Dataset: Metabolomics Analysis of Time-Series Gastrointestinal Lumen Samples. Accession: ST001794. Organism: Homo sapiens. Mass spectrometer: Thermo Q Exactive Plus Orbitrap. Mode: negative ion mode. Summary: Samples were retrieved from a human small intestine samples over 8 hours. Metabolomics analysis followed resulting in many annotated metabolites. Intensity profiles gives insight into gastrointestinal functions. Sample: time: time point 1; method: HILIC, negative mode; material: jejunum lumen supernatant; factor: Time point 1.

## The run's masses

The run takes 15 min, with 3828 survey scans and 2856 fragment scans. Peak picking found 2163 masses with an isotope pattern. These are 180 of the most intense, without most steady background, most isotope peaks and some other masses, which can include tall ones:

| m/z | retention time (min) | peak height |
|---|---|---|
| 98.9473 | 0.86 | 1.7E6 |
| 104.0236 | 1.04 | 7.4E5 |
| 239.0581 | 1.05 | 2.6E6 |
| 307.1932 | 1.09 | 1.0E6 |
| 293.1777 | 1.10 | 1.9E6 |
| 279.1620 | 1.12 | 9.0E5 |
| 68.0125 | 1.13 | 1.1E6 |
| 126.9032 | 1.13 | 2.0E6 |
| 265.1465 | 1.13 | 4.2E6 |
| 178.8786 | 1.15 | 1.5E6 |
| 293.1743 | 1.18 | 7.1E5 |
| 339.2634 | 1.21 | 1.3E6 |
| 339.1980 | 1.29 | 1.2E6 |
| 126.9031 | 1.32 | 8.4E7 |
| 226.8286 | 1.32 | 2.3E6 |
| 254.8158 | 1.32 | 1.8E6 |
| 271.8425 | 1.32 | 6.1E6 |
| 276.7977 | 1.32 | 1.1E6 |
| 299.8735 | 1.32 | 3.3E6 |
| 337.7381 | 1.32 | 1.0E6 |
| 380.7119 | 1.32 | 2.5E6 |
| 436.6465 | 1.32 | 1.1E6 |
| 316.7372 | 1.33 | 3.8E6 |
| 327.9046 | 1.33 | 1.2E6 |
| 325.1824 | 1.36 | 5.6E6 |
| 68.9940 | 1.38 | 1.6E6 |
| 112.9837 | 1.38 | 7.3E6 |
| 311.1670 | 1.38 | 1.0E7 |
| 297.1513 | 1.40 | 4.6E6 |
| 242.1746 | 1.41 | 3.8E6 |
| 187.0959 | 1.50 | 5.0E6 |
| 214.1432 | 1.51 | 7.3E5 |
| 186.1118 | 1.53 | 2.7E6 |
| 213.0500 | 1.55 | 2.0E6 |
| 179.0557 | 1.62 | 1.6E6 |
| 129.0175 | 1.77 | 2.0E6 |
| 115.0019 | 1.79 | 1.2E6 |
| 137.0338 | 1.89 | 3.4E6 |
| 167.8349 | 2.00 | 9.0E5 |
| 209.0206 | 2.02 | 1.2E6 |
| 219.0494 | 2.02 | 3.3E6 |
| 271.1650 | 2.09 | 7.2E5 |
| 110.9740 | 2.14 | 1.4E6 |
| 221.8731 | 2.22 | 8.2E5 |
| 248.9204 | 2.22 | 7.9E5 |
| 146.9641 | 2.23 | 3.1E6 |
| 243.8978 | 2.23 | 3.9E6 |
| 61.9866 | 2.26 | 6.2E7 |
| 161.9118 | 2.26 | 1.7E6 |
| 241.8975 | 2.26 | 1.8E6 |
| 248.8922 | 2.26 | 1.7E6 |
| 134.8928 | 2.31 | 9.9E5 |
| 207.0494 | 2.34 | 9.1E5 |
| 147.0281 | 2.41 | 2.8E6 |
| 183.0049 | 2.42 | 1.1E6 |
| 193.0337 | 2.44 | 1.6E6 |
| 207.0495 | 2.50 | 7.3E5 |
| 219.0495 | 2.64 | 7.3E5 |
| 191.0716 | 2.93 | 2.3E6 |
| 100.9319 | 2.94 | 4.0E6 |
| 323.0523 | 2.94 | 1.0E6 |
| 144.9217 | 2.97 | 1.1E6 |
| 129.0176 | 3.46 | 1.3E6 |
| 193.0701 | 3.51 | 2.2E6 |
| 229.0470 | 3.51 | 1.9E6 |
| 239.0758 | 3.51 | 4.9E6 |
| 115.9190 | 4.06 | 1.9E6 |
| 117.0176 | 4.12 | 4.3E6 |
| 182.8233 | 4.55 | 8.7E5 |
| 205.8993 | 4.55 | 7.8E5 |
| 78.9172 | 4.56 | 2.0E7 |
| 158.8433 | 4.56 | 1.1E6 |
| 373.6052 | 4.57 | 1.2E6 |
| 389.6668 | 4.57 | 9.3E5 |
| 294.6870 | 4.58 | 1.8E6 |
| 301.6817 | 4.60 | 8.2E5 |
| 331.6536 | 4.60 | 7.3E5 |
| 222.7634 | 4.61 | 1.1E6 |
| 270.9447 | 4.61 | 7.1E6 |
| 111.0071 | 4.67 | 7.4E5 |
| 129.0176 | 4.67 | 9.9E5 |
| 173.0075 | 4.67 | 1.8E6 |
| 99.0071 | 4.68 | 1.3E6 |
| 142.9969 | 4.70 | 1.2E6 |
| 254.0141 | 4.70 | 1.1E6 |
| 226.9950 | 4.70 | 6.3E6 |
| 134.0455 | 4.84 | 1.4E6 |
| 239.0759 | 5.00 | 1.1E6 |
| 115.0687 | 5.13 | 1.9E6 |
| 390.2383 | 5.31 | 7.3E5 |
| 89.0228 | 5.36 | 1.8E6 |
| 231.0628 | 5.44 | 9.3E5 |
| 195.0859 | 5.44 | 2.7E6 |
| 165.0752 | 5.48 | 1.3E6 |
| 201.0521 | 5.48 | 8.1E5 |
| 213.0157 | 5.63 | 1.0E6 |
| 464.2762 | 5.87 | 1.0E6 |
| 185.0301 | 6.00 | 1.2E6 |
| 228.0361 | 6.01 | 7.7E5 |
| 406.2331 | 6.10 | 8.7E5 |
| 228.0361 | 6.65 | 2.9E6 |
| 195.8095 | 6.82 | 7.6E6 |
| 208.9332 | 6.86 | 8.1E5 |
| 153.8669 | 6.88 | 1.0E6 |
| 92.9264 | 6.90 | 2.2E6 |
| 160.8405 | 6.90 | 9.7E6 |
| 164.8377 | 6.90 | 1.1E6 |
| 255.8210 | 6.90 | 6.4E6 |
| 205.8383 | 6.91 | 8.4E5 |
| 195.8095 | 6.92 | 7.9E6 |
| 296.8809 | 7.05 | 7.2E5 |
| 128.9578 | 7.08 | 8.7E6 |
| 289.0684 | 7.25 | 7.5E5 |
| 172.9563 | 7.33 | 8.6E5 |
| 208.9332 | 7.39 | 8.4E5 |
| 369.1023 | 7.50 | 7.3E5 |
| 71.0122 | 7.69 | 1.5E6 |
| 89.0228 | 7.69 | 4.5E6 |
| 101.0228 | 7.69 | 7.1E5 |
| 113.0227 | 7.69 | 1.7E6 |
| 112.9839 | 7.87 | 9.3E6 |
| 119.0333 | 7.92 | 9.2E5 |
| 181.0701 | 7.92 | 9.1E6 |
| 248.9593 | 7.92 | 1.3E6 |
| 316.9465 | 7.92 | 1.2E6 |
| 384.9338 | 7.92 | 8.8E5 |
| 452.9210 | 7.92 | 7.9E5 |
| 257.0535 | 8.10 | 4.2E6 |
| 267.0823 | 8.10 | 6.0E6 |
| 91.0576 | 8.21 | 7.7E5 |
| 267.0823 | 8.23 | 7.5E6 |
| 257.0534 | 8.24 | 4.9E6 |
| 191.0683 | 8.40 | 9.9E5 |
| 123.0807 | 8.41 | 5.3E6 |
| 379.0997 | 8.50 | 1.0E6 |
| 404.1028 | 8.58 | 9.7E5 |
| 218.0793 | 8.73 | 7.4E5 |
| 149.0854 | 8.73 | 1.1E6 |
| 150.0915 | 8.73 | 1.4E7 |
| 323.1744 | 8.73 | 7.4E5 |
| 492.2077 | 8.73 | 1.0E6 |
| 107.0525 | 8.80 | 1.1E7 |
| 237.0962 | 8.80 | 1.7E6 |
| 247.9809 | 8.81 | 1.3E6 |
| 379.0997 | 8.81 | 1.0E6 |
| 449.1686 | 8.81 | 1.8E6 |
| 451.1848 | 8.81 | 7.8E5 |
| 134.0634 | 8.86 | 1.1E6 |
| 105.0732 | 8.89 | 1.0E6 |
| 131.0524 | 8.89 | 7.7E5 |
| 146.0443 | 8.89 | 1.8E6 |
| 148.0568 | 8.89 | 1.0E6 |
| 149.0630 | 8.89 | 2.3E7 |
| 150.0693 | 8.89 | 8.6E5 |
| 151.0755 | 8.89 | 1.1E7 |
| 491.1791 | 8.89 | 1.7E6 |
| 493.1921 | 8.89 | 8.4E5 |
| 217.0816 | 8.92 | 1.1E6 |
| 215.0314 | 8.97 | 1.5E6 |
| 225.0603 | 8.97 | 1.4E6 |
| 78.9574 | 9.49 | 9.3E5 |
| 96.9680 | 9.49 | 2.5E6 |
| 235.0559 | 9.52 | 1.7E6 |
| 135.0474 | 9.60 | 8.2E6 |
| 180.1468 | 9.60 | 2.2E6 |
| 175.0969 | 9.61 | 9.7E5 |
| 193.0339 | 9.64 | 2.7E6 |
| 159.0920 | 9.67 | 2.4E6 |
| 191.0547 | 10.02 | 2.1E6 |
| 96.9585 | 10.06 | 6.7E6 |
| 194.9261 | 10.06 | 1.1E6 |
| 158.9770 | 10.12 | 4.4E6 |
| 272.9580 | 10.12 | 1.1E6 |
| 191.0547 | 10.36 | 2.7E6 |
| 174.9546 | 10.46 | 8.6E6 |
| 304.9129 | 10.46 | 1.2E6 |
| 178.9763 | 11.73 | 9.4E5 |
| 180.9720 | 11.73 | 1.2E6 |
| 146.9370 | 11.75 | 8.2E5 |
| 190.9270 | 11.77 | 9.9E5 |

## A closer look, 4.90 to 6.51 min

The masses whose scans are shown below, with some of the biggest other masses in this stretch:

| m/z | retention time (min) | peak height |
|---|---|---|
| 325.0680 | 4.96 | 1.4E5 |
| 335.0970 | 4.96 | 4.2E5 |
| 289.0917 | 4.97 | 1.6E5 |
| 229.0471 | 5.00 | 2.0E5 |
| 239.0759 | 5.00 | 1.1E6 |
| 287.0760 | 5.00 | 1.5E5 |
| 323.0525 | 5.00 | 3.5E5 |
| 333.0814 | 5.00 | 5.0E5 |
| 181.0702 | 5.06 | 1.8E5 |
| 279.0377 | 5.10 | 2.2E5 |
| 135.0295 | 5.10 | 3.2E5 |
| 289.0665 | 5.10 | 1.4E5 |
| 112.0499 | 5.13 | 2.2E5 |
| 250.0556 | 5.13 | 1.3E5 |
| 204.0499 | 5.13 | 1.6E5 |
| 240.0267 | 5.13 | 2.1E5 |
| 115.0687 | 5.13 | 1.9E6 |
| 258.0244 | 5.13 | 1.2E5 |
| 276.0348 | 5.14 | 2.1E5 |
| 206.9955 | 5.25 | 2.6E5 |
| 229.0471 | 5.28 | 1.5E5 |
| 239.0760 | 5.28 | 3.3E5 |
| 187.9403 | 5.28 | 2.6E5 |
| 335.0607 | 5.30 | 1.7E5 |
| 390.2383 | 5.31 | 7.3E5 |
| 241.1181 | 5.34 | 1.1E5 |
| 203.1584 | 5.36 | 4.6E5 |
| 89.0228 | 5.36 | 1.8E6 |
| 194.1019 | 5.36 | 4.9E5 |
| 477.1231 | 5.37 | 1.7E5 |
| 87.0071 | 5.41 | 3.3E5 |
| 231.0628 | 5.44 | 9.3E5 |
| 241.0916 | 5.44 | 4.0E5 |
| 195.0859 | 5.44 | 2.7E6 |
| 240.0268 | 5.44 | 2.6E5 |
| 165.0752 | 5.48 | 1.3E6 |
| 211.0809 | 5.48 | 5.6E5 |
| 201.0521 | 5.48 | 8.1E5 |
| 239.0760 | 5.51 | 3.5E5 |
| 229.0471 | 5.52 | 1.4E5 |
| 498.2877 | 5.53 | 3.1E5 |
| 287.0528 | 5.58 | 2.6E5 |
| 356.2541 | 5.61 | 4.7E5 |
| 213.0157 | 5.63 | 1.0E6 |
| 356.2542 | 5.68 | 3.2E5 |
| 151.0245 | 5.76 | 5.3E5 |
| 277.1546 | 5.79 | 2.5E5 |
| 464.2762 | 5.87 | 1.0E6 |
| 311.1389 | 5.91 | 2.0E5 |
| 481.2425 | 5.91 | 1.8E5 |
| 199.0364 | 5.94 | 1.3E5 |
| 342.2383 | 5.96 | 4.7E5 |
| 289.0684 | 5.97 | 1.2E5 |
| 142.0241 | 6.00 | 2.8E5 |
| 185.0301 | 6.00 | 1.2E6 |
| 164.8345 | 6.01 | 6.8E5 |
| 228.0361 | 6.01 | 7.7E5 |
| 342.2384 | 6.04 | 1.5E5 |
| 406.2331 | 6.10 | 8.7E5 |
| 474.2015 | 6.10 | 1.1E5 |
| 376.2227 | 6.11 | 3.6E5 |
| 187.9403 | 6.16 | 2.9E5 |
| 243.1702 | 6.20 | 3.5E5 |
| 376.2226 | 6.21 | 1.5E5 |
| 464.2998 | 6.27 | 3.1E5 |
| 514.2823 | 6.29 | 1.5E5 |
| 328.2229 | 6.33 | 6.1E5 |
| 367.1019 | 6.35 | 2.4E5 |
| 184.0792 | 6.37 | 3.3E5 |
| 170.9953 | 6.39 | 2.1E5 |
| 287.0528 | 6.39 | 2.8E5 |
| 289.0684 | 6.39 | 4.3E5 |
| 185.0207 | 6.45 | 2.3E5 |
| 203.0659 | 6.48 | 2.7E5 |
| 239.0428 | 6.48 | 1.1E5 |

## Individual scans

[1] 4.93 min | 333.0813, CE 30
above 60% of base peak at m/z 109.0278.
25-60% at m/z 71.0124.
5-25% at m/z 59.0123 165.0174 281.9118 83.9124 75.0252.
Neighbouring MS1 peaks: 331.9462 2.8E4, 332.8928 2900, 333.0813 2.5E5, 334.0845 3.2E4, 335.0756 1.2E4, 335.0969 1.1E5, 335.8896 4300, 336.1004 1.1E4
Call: Tentative composition C13H17O10-.
Assigned peaks:
- m/z 59.0123 C2H3O2-
- m/z 71.0124 C3H3O2-
- m/z 109.0278 C6H5O2-
- m/z 165.0174 C8H5O4- (C5H12O6 lost)

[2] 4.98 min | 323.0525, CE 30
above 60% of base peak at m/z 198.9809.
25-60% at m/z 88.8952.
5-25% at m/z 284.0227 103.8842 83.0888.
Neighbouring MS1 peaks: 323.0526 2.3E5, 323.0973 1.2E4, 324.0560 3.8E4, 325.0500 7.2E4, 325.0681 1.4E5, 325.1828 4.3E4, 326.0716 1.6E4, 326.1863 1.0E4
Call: Reads as inorganic or metal-containing ion.

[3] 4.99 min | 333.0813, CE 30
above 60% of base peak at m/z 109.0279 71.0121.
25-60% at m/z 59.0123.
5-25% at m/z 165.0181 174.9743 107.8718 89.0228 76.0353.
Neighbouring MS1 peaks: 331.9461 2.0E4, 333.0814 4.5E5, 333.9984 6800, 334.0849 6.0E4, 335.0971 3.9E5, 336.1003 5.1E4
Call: Tentative composition C13H17O10-.
Assigned peaks:
- m/z 59.0123 C2H3O2-
- m/z 71.0121 C3H3O2-
- m/z 89.0228 C3H5O3-
- m/z 109.0279 C6H5O2-
- m/z 165.0181 C8H5O4- (C5H12O6 lost)

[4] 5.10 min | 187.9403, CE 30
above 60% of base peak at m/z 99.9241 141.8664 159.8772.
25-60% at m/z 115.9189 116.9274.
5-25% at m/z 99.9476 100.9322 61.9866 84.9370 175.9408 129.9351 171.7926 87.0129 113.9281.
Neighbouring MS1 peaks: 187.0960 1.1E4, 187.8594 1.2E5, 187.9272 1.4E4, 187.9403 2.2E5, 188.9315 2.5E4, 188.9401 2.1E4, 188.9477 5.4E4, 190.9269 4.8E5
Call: Reads as inorganic or metal-containing ion.

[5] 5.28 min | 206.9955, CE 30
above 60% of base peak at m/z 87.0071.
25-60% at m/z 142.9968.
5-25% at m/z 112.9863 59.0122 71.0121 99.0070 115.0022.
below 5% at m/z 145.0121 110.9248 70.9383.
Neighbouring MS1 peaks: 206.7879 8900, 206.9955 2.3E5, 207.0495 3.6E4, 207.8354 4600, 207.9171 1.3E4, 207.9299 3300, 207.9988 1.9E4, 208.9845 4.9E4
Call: Best formula C6H8O6S as [M-H]-; not identified further.
Assigned peaks:
- m/z 59.0122 C2H3O2- (C4H4O4S lost)
- m/z 71.0121 C3H3O2- (C3H4O4S lost)
- m/z 87.0071 C3H3O3- (C3H4O3S lost)
- m/z 99.0070 C4H3O3- (C2H4O3S lost)
- m/z 112.9863 C4HO4- (C2H6O2S lost)
- m/z 115.0022 C4H3O4- (C2H4O2S lost)
- m/z 142.9968 C5H3O5- (CH4OS lost)
- m/z 145.0121 C5H5O5- (CH2OS lost)

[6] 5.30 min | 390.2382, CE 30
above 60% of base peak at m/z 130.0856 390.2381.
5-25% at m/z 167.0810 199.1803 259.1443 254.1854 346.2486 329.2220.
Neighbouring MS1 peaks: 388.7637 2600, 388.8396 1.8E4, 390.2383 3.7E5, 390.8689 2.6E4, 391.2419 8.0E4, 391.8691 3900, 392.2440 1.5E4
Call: Tentatively Phe-Ile-Leu, CCC(C)C(NC(=O)C(N)Cc1ccccc1)C(=O)NC(CC(C)C)C(=O)O or a related isomer (C21H33N3O4, [M-H]-).
Chance of each structure for C21H33N3O4 [M-H]-:
- Phe-Ile-Leu, CCC(C)C(NC(=O)C(N)Cc1ccccc1)C(=O)NC(CC(C)C)C(=O)O 6%
- Phe-Leu-Ile, CCC(C)C(NC(=O)C(CC(C)C)NC(=O)C(N)Cc1ccccc1)C(=O)O 4%
- Phe-Leu-Leu, CC(C)CC(NC(=O)C(CC(C)C)NC(=O)C(N)Cc1ccccc1)C(=O)O 3%
- none of these 87%
Assigned peaks:
- m/z 130.0856 C6H12NO2-
- m/z 167.0810 C8H11N2O2-
- m/z 199.1803 C11H23N2O- (C10H9NO3 lost)
- m/z 254.1854 C13H24N3O2- (C8H8O2 lost)
- m/z 329.2220 C20H29N2O2- (CH3NO2 lost)
- m/z 346.2486 C20H32N3O2- (CO2 lost)
- m/z 390.2381 precursor

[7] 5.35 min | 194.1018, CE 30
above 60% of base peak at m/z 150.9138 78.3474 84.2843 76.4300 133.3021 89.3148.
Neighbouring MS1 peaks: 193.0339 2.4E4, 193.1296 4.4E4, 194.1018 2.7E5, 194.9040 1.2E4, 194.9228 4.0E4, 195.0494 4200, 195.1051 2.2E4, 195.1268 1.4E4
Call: Tentative composition C7H16NO5-. This scan alone may not settle the call. Some main peaks are unassigned, so the spectrum may be mixed.

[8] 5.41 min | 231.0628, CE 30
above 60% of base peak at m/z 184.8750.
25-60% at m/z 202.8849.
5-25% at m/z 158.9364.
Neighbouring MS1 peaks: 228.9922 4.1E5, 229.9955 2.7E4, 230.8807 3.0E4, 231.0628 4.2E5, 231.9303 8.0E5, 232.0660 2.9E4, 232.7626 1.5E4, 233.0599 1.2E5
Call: The ion is C7H16ClO6-. This ion alone may not settle the call. Some main peaks are unassigned, so the spectrum may be mixed.

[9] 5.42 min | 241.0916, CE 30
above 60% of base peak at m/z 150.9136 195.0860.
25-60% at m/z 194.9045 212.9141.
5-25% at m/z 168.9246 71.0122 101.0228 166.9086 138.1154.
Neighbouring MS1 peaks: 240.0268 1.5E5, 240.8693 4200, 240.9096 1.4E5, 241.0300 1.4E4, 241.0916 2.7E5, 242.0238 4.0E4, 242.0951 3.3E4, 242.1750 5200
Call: Comes out with scan 8, and together they fit one molecule, C7H16O6, as [M+Cl]- there and [M+HCOO]- here. That would make the ion C8H17O8-.

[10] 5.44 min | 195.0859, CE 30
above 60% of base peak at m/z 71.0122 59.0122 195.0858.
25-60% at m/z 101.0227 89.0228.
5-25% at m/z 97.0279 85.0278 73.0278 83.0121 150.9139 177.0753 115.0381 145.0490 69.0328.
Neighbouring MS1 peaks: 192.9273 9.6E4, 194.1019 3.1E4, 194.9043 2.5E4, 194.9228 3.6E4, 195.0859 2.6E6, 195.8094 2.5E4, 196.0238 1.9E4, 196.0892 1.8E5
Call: Comes out with scan 8, and the two masses fit one molecule, C7H16O6, as [M+Cl]- there and [M-H]- here. The ion is then C7H15O6-.
Assigned peaks:
- m/z 59.0122 C2H3O2- (C5H12O4 lost)
- m/z 71.0122 C3H3O2-
- m/z 73.0278 C3H5O2- (C4H10O4 lost)
- m/z 83.0121 C4H3O2-
- m/z 85.0278 C4H5O2-
- m/z 89.0228 C3H5O3- (C4H10O3 lost)
- m/z 97.0279 C5H5O2-
- m/z 101.0227 C4H5O3-
- m/z 115.0381 C5H7O3-
- m/z 195.0858 precursor

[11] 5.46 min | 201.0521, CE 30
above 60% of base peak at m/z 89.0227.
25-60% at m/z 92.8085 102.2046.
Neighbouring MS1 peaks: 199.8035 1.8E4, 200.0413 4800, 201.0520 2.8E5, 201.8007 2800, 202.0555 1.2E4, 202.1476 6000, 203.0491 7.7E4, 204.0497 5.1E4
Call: C6H14ClO5-; most likely C6H14O5 as [M+Cl]-. No structure assigned. This ion alone may not settle the call.
Assigned peaks:
- m/z 89.0227 C3H5O3-

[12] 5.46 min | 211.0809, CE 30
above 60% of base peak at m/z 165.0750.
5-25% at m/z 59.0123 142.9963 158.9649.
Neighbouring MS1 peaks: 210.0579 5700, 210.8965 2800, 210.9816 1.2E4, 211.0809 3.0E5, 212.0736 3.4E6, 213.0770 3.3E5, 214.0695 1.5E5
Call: Comes out with scan 11, and together they fit one molecule, C6H14O5, as [M+Cl]- there and [M+HCOO]- here. The ion is then C7H15O7-.
Assigned peaks:
- m/z 59.0123 C2H3O2- (C5H12O5 lost)
- m/z 165.0750 C6H13O5- (CH2O2 lost)

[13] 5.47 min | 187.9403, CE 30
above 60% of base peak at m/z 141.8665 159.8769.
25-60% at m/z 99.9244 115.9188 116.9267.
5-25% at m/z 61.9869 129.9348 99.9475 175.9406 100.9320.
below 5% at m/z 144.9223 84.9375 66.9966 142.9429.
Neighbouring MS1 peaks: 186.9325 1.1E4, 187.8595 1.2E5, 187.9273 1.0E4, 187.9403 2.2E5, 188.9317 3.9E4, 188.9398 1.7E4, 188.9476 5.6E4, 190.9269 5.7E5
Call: Reads as inorganic or metal-containing ion.

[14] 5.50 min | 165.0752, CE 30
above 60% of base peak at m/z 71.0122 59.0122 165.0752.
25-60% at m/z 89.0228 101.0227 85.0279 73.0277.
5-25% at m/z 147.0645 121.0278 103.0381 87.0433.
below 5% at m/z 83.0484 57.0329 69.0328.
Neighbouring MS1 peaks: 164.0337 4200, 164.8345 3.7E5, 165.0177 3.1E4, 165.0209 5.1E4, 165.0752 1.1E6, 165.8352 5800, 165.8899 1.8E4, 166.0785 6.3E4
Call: Comes out with scan 11, and together they fit one molecule, C6H14O5, as [M+Cl]- there and [M-H]- here. That would make the ion C6H13O5-.
Assigned peaks:
- m/z 59.0122 C2H3O2- (C4H10O3 lost)
- m/z 69.0328 C4H5O-
- m/z 71.0122 C3H3O2-
- m/z 73.0277 C3H5O2- (C3H8O3 lost)
- m/z 83.0484 C5H7O-
- m/z 85.0279 C4H5O2-
- m/z 87.0433 C4H7O2- (C2H6O3 lost)
- m/z 89.0228 C3H5O3- (C3H8O2 lost)
- m/z 101.0227 C4H5O3-
- m/z 103.0381 C4H7O3- (C2H6O2 lost)
- m/z 147.0645 C6H11O4- (H2O lost)
- m/z 165.0752 precursor

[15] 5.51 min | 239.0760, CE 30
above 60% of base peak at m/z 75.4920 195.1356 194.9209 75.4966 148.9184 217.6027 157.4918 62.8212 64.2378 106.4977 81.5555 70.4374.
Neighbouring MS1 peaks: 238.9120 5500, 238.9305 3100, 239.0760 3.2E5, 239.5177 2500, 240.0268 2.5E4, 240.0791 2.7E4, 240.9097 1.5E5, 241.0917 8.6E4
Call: Tentative composition C8H15O8-. Some main peaks are unassigned, so the spectrum may be mixed.

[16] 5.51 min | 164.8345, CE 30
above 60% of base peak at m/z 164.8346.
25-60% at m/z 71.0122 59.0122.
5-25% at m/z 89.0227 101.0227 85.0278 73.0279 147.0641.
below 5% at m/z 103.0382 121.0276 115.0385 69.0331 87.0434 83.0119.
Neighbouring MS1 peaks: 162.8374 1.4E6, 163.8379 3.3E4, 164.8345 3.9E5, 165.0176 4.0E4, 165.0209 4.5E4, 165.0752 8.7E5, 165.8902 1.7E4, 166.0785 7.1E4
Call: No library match. No formula scored well. The spectrum may be mixed.

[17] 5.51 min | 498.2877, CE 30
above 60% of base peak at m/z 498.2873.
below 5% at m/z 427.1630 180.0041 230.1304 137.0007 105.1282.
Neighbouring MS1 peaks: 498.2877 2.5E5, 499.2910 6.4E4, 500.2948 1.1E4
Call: Tentative composition C26H44NO6S-. This scan alone may not settle the call.

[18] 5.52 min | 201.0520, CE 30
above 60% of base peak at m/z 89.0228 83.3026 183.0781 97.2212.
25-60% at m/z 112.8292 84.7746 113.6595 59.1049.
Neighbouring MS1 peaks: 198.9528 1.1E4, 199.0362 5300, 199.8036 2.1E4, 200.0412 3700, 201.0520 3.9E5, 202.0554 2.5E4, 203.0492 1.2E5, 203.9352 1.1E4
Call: Tentative composition C6H14ClO5-. This ion alone may not settle the call. Some main peaks are unassigned, so the spectrum may be mixed.

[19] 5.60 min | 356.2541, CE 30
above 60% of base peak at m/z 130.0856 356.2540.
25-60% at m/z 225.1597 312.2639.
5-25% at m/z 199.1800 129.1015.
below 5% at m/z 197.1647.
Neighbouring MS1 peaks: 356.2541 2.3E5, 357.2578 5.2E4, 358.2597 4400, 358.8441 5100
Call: The ion is C18H34N3O4-.
Assigned peaks:
- m/z 129.1015 C6H13N2O-
- m/z 130.0856 C6H12NO2-
- m/z 199.1800 C11H23N2O- (C7H11NO3 lost)
- m/z 225.1597 C12H21N2O2- (C6H13NO2 lost)
- m/z 312.2639 C17H34N3O2- (CO2 lost)
- m/z 356.2540 precursor

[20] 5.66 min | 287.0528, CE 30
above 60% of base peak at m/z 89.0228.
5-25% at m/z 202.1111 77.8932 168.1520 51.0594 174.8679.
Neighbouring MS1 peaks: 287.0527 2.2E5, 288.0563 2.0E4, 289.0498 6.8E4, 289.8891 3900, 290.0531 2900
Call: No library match. Candidate ion formulas, none certain: C9H16ClO8-, score 0.34; C15H11O6-, score 0.12.

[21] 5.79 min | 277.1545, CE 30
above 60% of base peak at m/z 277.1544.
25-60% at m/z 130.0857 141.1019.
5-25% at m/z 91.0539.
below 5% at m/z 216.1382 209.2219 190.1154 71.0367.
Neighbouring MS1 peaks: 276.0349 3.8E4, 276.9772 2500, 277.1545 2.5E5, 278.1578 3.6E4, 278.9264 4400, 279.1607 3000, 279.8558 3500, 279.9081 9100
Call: Tentatively H-Phe-Leu-OH, CC(C)CC(NC(=O)C(N)Cc1ccccc1)C(=O)O or a related isomer (C15H22N2O3, [M-H]-). Class: Carboxylic acids and derivatives.
Chance of each structure for C15H22N2O3 [M-H]-:
- H-Phe-Leu-OH, CC(C)CC(NC(=O)C(N)Cc1ccccc1)C(=O)O 18%
- Phenylalanylisoleucine, CCC(C)C(NC(=O)C(N)Cc1ccccc1)C(=O)O 12%
- none of these 70%
Assigned peaks:
- m/z 91.0539 C7H7- (C8H14N2O3 lost)
- m/z 130.0857 C6H12NO2- (C9H9NO lost)
- m/z 141.1019 C7H13N2O- (C8H8O2 lost)
- m/z 216.1382 C14H18NO- (CH3NO2 lost)
- m/z 277.1544 precursor

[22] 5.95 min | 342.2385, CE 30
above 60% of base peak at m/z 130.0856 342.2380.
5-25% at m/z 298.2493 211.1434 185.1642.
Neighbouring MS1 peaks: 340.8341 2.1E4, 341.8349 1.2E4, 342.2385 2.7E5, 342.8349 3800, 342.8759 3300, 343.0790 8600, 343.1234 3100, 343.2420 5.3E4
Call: C17H32N3O4-; most likely C17H33N3O4 as [M-H]-. No structure assigned.
Assigned peaks:
- m/z 130.0856 C6H12NO2-
- m/z 185.1642 C10H21N2O- (C7H11NO3 lost)
- m/z 211.1434 C11H19N2O2- (C6H13NO2 lost)
- m/z 342.2380 precursor

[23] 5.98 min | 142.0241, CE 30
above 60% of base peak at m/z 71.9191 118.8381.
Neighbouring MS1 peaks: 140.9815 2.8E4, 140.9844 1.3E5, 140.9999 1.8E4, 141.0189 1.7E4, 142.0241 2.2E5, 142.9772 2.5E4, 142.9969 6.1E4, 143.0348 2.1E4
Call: Tentative composition C4H4N3O3-. This scan alone may not settle the call.

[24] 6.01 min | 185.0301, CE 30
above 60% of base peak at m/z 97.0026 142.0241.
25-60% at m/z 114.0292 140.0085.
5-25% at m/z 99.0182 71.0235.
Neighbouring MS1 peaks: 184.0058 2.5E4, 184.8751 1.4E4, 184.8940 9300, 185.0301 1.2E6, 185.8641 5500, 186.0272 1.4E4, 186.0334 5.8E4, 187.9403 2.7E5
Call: Tentative composition C5H5N4O4-.
Assigned peaks:
- m/z 71.0235 C2H3N2O- (C3H2N2O3 lost)
- m/z 97.0026 C3HN2O2- (C2H4N2O2 lost)
- m/z 99.0182 C3H3N2O2- (C2H2N2O2 lost)
- m/z 114.0292 C3H4N3O2- (C2HNO2 lost)
- m/z 140.0085 C4H2N3O3- (CH3NO lost)
- m/z 142.0241 C4H4N3O3- (HNCO lost)

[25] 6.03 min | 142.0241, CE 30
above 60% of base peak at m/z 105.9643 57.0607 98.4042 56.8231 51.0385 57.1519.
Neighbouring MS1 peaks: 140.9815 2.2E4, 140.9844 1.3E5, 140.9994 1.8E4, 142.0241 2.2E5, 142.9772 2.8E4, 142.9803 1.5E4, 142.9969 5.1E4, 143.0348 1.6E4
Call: Elutes with scan 24, which has this ion among its fragments, so it may be a piece broken off in the ion source. Without that clue: Tentative composition C4H4N3O3-. This scan alone may not settle the call. Some main peaks are unassigned, so the spectrum may be mixed.

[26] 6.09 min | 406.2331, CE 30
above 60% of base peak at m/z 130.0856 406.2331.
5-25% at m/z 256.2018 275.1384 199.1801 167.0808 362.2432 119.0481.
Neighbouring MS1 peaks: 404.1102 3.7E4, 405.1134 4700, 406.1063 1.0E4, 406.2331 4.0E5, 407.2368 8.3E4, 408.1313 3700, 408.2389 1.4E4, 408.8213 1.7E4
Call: C21H32N3O5-; most likely C21H33N3O5 as [M-H]-. No structure assigned.
Chance of each structure for C21H33N3O5 [M-H]-:
- Neurotensin 11-13, CCC(C)C(NC(=O)C(N)Cc1ccc(O)cc1)C(=O)NC(CC(C)C)C(=O)O 7%
- Tyr-Leu-Leu, CC(C)CC(NC(=O)C(CC(C)C)NC(=O)C(N)Cc1ccc(O)cc1)C(=O)O 5%
- none of these 88%
Assigned peaks:
- m/z 119.0481 C8H7O-
- m/z 130.0856 C6H12NO2-
- m/z 167.0808 C8H11N2O2-
- m/z 199.1801 C11H23N2O-
- m/z 275.1384 C15H19N2O3- (C6H13NO2 lost)
- m/z 362.2432 C20H32N3O3- (CO2 lost)
- m/z 406.2331 precursor

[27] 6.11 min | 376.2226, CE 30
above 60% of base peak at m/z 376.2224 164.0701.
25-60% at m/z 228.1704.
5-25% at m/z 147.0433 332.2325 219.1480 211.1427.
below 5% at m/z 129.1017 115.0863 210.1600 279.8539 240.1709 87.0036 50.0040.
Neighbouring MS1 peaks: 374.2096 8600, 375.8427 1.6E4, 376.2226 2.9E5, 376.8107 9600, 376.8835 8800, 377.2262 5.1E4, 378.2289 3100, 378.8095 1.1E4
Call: The ion is C20H30N3O4-.
Assigned peaks:
- m/z 115.0863 C5H11N2O-
- m/z 129.1017 C6H13N2O-
- m/z 147.0433 C9H7O2-
- m/z 164.0701 C9H10NO2-
- m/z 210.1600 C11H20N3O- (C9H10O3 lost)
- m/z 211.1427 C11H19N2O2- (C9H11NO2 lost)
- m/z 219.1480 C13H19N2O- (C7H11NO3 lost)
- m/z 332.2325 C19H30N3O2- (CO2 lost)
- m/z 376.2224 precursor

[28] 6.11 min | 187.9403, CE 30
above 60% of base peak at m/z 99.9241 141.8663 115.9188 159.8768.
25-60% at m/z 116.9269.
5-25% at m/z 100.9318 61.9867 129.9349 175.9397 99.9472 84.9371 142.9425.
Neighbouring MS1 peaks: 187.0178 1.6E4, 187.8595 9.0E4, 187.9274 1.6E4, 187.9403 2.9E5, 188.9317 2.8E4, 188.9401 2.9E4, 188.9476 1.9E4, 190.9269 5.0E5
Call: Reads as inorganic or metal-containing ion.

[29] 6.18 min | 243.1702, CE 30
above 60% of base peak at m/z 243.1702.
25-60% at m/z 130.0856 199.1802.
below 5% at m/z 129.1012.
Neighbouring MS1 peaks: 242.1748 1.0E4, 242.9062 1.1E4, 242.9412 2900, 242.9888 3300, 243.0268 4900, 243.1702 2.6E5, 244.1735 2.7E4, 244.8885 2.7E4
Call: C12H23N2O3-; most likely C12H24N2O3 as [M-H]-. No structure assigned. Class: Carboxylic acids and derivatives.
Assigned peaks:
- m/z 129.1012 C6H13N2O- (C6H10O2 lost)
- m/z 130.0856 C6H12NO2- (C6H11NO lost)
- m/z 199.1802 C11H23N2O- (CO2 lost)
- m/z 243.1702 precursor

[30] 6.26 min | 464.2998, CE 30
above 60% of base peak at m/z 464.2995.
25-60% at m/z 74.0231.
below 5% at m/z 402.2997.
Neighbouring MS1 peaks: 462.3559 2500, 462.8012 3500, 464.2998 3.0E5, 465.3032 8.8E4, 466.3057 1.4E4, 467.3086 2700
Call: Tentatively glycocholic acid, CC(CCC(=O)NCC(=O)O)C1CCC2C3C(O)CC4CC(O)CCC4(C)C3CC(O)C12C (C26H43NO6, [M-H]-).
Chance of each structure for C26H43NO6 [M-H]-:
- glycocholic acid, CC(CCC(=O)NCC(=O)O)C1CCC2C3C(O)CC4CC(O)CCC4(C)C3CC(O)C12C 59%
- glycohyocholic acid, CC(CCC(=O)NCC(=O)O)C1CCC2C3C(O)C(O)C4CC(O)CCC4(C)C3CCC12C 4%
- none of these 37%
Assigned peaks:
- m/z 74.0231 C2H4NO2-
- m/z 402.2997 C25H40NO3- (CH2O3 lost)
- m/z 464.2995 precursor

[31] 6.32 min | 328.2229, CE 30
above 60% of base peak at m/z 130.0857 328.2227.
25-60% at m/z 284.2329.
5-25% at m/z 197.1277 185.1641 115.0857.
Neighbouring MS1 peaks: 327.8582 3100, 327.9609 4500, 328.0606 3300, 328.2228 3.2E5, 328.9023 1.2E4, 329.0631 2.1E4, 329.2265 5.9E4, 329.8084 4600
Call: C16H30N3O4-; most likely C16H31N3O4 as [M-H]-. No structure assigned.
Chance of each structure for C16H31N3O4 [M-H]-:
- Val-Val-Ile, CCC(C)C(NC(=O)C(NC(=O)C(N)C(C)C)C(C)C)C(=O)O 10%
- Val-Val-Leu, CC(C)CC(NC(=O)C(NC(=O)C(N)C(C)C)C(C)C)C(=O)O 9%
- none of these 81%
Assigned peaks:
- m/z 115.0857 C5H11N2O-
- m/z 130.0857 C6H12NO2- (C10H18N2O2 lost)
- m/z 185.1641 C10H21N2O- (C6H9NO3 lost)
- m/z 197.1277 C10H17N2O2- (C6H13NO2 lost)
- m/z 284.2329 C15H30N3O2- (CO2 lost)
- m/z 328.2227 precursor

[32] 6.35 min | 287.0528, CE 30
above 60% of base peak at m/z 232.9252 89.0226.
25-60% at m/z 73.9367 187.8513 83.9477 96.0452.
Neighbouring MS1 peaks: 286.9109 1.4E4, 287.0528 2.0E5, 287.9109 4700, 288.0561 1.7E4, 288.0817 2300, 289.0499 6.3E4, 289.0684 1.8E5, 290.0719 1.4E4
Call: Reads as inorganic or metal-containing ion.

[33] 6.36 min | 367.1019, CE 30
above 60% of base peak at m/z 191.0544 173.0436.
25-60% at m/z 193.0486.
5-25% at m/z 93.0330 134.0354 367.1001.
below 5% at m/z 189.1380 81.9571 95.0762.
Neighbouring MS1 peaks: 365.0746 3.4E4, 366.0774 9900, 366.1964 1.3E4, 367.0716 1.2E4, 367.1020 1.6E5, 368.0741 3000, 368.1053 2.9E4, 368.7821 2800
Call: The ion is C17H19O9-.
Assigned peaks:
- m/z 93.0330 C6H5O-
- m/z 173.0436 C7H9O5- (C10H10O4 lost)
- m/z 191.0544 C7H11O6- (C10H8O3 lost)
- m/z 193.0486 C10H9O4- (C7H10O5 lost)
- m/z 367.1001 precursor

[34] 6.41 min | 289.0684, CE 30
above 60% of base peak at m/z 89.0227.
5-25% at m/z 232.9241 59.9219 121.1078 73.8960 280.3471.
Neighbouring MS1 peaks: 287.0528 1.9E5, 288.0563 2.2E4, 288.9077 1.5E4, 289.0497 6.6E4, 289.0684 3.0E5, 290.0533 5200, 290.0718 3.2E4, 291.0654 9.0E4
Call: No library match. Candidate ion formulas, none certain: C9H18ClO8-, score 0.27.

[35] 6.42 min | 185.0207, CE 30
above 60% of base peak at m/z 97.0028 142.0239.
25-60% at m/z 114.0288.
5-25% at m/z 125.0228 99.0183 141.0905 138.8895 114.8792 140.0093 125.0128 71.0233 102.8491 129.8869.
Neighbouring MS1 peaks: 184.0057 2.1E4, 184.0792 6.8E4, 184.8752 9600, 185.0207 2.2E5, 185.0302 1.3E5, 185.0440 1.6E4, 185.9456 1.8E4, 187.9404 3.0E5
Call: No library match. No formula scored well.

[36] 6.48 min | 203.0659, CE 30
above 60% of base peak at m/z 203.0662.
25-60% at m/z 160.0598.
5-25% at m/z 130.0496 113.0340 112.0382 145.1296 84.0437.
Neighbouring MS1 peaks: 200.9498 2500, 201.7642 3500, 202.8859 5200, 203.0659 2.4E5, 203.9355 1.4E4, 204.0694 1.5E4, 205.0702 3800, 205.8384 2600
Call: C7H11N2O5-; most likely C7H12N2O5 as [M-H]-. No structure assigned.
Chance of each structure for C7H12N2O5 [M-H]-:
- N'-[4-hydroxy-5-(hydroxymethyl)oxolan-3-yl]oxamide, NC(=O)C(=O)NC1COC(CO)C1O 17%
- none of these 83%
Assigned peaks:
- m/z 84.0437 C4H6NO- (C3H5NO4 lost)
- m/z 112.0382 C5H6NO2- (C2H5NO3 lost)
- m/z 113.0340 C4H5N2O2- (C3H6O3 lost)
- m/z 130.0496 C5H8NO3- (C2H3NO2 lost)
- m/z 160.0598 C6H10NO4- (HNCO lost)
- m/z 203.0662 precursor

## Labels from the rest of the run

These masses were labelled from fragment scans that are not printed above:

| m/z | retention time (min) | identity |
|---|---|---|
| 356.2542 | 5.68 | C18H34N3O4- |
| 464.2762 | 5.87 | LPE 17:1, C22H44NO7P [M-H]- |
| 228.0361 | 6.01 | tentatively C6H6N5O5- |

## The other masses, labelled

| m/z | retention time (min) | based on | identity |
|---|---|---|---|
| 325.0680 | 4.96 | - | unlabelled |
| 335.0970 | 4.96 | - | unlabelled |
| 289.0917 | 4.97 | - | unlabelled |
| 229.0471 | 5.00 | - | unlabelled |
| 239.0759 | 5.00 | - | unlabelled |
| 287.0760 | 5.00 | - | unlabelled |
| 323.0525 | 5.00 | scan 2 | probably an inorganic or metal-containing ion |
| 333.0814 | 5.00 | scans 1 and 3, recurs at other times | tentatively C13H17O10- (perhaps background, or a peak's tail) |
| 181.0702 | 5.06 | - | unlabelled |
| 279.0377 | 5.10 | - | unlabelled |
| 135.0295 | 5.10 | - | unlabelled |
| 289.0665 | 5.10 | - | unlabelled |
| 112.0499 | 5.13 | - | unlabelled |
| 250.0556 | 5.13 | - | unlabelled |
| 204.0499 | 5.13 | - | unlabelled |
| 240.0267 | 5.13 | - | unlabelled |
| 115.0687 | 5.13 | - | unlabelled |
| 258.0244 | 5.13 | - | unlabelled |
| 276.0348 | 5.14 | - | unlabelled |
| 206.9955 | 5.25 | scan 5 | probably C6H8O6S [M-H]- |
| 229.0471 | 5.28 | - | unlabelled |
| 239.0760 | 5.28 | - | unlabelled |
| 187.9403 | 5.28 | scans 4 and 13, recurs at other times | probably an inorganic or metal-containing ion (perhaps background, or a peak's tail) |
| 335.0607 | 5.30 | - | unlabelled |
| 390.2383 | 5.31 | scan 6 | tentatively Phe-Ile-Leu or an isomer, C21H33N3O4 [M-H]- |
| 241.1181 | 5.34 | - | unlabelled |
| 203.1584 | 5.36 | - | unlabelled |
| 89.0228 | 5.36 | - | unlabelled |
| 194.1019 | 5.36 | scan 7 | tentatively C7H16NO5- (the spectrum may be mixed) |
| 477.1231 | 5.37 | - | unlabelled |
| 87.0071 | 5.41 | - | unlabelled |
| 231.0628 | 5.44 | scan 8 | probably C7H16ClO6- (the spectrum may be mixed), which with 195.0859 and 241.0916 fits [M+Cl]- of C7H16O6 |
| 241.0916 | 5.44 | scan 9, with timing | probably [M+HCOO]- of the molecule that gives 231.0628 (C7H16O6) |
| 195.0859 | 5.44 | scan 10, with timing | probably [M-H]- of the molecule that gives 231.0628 (C7H16O6) |
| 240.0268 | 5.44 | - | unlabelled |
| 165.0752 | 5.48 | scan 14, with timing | probably [M-H]- of the molecule that gives 201.0521 (C6H14O5) |
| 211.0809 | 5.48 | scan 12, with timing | probably [M+HCOO]- of the molecule that gives 201.0521 (C6H14O5) |
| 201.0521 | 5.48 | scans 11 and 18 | probably C6H14O5 [M+Cl]- |
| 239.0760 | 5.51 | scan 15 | tentatively C8H15O8- (the spectrum may be mixed) |
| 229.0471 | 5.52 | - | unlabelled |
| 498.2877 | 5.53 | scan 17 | tentatively C26H44NO6S- |
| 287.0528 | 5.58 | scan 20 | unlabelled |
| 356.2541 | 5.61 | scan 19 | C18H34N3O4- |
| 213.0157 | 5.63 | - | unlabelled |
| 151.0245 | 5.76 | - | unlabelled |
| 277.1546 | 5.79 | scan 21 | tentatively H-Phe-Leu-OH or an isomer, C15H22N2O3 [M-H]- |
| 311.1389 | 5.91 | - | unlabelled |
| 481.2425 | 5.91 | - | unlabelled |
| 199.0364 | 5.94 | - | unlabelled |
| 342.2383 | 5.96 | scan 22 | probably C17H33N3O4 [M-H]- |
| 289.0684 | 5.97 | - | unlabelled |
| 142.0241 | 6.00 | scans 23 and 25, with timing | C4H4N3O3-, probably an in-source fragment of the molecule that gives 185.0301 (tentatively C5H5N4O4-) |
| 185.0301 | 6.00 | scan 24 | tentatively C5H5N4O4- |
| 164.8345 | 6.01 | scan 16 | unlabelled |
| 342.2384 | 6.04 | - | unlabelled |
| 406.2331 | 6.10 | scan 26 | probably C21H33N3O5 [M-H]- |
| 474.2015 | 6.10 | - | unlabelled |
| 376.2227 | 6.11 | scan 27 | C20H30N3O4- |
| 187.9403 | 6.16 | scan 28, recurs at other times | probably an inorganic or metal-containing ion (perhaps background, or a peak's tail) |
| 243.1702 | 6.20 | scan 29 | probably C12H24N2O3 [M-H]- |
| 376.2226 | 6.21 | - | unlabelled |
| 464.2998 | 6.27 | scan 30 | tentatively glycocholic acid, C26H43NO6 [M-H]- |
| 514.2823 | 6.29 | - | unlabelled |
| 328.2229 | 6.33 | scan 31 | probably C16H31N3O4 [M-H]- |
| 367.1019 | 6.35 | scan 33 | C17H19O9- |
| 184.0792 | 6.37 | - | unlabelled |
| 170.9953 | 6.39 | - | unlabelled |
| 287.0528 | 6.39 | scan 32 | probably an inorganic or metal-containing ion |
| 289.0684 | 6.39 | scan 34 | unlabelled |
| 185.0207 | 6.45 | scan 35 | unlabelled |
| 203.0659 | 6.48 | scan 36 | probably C7H12N2O5 [M-H]- |
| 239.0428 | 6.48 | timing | probably [M+Cl]- of the molecule that gives 203.0659 (C7H12N2O5) |

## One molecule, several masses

- At 5.44 min, 3 masses probably come from one molecule, C7H16O6: 231.0628 [M+Cl]-, 195.0859 [M-H]- and 241.0916 [M+HCOO]-.
- At 5.48 min, 3 masses probably come from one molecule, C6H14O5: 201.0521 [M+Cl]-, 165.0752 [M-H]- and 211.0809 [M+HCOO]-.
- At 6.48 min, 2 masses probably come from one molecule, C7H12N2O5: 203.0659 [M-H]- and 239.0428 [M+Cl]-.